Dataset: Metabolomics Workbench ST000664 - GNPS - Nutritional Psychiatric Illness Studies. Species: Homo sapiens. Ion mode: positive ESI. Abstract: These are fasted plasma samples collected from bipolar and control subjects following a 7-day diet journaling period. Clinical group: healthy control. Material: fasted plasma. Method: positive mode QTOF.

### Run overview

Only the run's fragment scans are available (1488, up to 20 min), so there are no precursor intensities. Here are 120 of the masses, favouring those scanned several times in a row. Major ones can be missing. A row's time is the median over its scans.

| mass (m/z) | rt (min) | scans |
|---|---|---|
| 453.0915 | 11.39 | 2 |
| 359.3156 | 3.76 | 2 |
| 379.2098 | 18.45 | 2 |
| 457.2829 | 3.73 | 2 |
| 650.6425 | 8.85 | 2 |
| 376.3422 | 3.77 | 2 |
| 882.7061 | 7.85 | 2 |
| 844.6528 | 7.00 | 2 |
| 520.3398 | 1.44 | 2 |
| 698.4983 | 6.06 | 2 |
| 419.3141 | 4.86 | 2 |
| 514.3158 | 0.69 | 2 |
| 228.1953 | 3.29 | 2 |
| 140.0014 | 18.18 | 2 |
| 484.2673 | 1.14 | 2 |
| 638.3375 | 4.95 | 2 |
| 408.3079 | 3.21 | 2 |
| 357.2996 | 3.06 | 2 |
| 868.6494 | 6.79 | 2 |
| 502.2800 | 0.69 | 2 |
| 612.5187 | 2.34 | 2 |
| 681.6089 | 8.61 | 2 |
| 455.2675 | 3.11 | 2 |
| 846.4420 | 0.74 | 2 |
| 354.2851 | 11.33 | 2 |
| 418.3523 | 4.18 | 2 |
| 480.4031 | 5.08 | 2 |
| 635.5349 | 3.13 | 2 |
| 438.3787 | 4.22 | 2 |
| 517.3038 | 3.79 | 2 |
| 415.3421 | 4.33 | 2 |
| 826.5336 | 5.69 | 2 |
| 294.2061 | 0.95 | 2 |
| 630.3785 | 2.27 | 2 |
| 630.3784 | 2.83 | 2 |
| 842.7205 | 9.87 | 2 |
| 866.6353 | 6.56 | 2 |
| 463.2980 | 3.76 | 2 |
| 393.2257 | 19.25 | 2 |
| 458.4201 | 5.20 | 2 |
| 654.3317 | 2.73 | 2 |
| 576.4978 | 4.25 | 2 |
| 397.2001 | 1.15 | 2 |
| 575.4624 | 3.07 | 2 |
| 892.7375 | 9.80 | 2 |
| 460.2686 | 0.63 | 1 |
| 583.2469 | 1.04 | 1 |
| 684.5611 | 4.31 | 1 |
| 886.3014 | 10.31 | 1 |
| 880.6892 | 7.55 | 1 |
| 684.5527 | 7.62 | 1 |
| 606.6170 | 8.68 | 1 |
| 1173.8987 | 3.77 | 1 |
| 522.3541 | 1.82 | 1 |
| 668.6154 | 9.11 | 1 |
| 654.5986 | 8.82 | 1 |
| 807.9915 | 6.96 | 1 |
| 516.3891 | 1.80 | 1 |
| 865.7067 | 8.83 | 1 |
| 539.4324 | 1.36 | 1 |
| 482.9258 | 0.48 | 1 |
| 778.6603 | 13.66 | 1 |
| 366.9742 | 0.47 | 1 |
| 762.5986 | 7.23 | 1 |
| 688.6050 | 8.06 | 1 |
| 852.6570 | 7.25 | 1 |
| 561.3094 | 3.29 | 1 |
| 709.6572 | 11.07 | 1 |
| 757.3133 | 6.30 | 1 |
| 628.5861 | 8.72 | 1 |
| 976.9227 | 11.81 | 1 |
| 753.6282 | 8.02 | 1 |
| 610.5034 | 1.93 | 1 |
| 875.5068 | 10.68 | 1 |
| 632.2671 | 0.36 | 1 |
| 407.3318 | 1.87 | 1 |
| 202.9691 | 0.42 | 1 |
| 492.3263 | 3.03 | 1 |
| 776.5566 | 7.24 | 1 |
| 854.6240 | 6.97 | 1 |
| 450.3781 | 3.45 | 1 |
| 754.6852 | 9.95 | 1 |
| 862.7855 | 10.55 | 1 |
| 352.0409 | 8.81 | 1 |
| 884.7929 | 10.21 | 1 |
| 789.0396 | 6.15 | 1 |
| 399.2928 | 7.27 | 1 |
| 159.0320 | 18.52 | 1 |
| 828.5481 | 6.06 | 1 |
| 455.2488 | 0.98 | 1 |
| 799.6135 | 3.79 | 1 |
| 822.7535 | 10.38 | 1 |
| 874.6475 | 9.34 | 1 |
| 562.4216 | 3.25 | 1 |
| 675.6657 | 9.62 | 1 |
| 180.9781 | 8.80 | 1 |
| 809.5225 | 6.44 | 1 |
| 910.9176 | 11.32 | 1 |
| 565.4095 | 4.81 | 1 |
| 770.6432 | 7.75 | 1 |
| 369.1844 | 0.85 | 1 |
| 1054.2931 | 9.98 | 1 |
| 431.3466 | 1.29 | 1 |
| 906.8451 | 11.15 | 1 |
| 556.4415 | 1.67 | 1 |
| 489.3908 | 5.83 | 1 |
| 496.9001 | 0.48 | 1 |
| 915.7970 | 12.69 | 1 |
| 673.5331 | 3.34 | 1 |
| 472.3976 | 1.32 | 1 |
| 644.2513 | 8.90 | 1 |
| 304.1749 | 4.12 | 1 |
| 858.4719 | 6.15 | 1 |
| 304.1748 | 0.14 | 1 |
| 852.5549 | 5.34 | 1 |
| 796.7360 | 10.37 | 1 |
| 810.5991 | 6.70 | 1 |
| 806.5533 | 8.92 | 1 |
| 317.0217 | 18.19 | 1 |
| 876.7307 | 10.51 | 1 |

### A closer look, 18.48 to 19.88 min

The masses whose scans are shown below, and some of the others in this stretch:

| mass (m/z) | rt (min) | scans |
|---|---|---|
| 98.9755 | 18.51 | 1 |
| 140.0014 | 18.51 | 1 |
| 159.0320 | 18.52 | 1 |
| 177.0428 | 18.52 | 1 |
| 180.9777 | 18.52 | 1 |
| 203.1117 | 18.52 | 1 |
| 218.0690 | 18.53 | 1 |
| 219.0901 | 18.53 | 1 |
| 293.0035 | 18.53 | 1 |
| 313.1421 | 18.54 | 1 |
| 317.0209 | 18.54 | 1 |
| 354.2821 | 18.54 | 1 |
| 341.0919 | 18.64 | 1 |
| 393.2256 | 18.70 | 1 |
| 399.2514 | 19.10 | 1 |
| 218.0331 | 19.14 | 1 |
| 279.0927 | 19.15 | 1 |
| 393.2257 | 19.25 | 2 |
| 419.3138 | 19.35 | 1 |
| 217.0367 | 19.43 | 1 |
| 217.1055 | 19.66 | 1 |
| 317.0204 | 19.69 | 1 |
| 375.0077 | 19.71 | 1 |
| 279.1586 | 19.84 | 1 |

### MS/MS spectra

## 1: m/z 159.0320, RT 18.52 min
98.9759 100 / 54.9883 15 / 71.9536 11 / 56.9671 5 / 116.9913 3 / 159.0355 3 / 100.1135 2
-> Reads as inorganic or metal-containing ion. (p = 0.80)

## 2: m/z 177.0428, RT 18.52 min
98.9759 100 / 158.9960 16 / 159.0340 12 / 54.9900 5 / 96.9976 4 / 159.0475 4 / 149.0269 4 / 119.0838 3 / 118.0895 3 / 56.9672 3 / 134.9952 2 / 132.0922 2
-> Reads as metal adduct ion. (p = 0.84)

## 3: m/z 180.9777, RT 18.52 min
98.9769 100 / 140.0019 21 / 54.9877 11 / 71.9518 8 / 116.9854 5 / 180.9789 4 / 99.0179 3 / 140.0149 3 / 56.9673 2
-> Reads as inorganic or metal-containing ion. (p = 0.80)

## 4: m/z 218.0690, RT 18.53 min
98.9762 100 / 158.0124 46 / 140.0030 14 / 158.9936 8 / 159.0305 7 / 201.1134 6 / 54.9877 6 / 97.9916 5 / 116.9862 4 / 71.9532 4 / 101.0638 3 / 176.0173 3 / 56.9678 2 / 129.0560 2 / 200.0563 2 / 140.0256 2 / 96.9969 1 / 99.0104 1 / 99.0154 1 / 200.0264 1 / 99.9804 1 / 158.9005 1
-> Probably not a sample metabolite as such: calcium adduct ion, CaC7H16NO4+. (p = 0.62)

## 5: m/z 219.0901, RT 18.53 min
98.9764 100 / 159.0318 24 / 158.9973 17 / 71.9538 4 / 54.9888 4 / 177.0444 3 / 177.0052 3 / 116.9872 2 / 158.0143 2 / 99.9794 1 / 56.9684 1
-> Reads as metal adduct ion. (p = 0.71)

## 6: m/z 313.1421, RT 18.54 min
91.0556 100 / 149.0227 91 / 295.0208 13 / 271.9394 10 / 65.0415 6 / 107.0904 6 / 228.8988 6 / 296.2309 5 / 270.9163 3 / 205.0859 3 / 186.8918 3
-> Composition C19H21O4+; not identified further. This scan alone may not settle the call.

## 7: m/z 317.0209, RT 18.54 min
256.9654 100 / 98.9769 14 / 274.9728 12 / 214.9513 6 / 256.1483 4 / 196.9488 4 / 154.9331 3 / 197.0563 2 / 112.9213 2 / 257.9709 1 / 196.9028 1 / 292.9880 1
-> Reads as inorganic or metal-containing ion. (p = 0.80)

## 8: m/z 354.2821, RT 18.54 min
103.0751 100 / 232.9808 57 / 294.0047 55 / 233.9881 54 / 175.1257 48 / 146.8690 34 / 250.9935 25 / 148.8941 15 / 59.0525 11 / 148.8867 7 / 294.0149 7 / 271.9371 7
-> Best ion formula, uncertain: C17H40NO6+. Much of the strong signal is not assigned to this ion.

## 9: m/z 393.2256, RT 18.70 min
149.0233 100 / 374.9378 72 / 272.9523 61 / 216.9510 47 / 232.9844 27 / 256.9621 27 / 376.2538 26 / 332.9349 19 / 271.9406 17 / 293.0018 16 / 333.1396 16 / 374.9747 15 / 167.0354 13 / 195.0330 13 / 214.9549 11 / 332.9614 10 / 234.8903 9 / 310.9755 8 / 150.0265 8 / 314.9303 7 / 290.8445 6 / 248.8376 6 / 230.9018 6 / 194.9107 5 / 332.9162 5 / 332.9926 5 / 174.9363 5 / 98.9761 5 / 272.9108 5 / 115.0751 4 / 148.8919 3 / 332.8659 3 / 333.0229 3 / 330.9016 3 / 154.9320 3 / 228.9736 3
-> Best ion formula, uncertain: C22H33O6+.

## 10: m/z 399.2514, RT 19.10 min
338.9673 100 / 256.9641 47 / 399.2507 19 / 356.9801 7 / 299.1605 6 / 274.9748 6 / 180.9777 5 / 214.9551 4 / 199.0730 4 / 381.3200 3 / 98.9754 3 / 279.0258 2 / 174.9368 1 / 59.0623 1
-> Best ion formula, uncertain: C18H40O7P+. Much of the strong signal is not assigned to this ion.

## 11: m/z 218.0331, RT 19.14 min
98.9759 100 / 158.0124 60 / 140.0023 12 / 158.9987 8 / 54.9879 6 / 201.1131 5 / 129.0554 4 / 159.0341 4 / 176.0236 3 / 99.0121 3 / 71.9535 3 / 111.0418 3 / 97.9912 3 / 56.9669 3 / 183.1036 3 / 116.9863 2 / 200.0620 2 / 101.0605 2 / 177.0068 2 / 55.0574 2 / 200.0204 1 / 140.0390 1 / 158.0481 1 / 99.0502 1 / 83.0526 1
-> Probably not a sample metabolite as such: calcium adduct ion, CaC6H12NO5+. (p = 0.62)

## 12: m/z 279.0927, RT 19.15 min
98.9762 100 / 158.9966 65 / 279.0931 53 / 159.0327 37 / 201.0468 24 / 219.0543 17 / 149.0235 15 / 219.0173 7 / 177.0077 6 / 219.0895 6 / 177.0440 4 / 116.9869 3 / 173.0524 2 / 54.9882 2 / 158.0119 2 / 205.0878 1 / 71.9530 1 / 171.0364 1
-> Composition C18H16OP+; not identified further. Much of the strong signal is not assigned to this ion.

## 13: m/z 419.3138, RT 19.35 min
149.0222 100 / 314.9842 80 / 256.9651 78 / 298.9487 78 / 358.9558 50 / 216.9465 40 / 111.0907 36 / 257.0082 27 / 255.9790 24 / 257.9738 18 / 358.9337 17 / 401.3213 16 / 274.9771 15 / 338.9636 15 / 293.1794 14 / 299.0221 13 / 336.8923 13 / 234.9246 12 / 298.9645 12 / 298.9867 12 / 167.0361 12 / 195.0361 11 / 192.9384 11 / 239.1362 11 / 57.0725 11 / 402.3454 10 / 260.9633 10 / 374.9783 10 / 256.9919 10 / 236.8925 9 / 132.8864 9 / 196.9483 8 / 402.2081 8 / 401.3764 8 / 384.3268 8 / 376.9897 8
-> Best ion formula, uncertain: C26H43O4+. Much of the strong signal is not assigned to this ion.

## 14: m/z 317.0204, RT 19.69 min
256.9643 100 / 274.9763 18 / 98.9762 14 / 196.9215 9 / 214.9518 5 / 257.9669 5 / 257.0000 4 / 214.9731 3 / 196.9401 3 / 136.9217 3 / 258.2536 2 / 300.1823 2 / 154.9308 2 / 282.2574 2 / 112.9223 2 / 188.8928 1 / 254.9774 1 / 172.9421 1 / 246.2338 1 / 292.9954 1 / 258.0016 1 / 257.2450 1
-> Reads as inorganic or metal-containing ion. (p = 0.80)

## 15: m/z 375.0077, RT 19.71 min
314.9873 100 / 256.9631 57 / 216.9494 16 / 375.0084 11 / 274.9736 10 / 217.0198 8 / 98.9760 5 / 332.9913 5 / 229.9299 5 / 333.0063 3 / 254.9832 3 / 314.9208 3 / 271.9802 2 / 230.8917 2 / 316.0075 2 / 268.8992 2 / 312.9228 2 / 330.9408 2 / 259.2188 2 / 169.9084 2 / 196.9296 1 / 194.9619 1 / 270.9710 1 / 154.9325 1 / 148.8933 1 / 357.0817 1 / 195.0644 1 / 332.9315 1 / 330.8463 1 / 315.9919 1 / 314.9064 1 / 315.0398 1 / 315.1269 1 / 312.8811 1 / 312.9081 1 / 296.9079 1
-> Reads as inorganic or metal-containing ion. (p = 0.80)

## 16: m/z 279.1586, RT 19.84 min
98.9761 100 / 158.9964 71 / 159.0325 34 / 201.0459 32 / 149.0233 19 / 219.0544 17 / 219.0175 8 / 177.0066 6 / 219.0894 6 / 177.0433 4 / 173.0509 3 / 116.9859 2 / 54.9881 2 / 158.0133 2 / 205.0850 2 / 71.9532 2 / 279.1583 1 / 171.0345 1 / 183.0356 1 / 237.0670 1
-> Probably not a sample metabolite as such: calcium adduct ion, CaC10H27N2O4+. (p = 0.73)

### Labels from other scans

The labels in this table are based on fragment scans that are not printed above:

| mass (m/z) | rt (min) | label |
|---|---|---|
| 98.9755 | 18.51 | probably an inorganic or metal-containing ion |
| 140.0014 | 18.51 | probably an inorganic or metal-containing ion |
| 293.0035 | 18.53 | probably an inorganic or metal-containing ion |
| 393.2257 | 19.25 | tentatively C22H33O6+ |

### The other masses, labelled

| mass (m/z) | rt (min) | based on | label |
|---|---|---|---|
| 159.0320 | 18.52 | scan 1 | probably an inorganic or metal-containing ion |
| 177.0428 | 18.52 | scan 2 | probably a metal adduct ion |
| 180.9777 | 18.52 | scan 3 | probably an inorganic or metal-containing ion |
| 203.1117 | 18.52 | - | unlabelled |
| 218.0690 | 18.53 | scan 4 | probably a calcium adduct ion |
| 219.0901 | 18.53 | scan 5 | probably a metal adduct ion |
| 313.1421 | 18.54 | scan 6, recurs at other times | probably C19H21O4+ (perhaps background, or a peak's tail) |
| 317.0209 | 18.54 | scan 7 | probably an inorganic or metal-containing ion |
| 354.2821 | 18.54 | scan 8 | tentatively C17H40NO6+ (the spectrum may be mixed) |
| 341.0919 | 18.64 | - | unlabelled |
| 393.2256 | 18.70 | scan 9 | tentatively C22H33O6+ |
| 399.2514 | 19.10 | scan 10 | tentatively C18H40O7P+ (the spectrum may be mixed) |
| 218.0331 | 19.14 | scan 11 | probably a calcium adduct ion |
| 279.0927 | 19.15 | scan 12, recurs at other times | probably C18H16OP+ (the spectrum may be mixed) (perhaps background, or a peak's tail) |
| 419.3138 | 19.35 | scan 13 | tentatively C26H43O4+ (the spectrum may be mixed) |
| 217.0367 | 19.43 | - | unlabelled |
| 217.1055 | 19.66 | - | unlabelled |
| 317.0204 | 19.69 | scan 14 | probably an inorganic or metal-containing ion |
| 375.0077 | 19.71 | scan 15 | probably an inorganic or metal-containing ion |
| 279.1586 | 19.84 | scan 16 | probably a calcium adduct ion |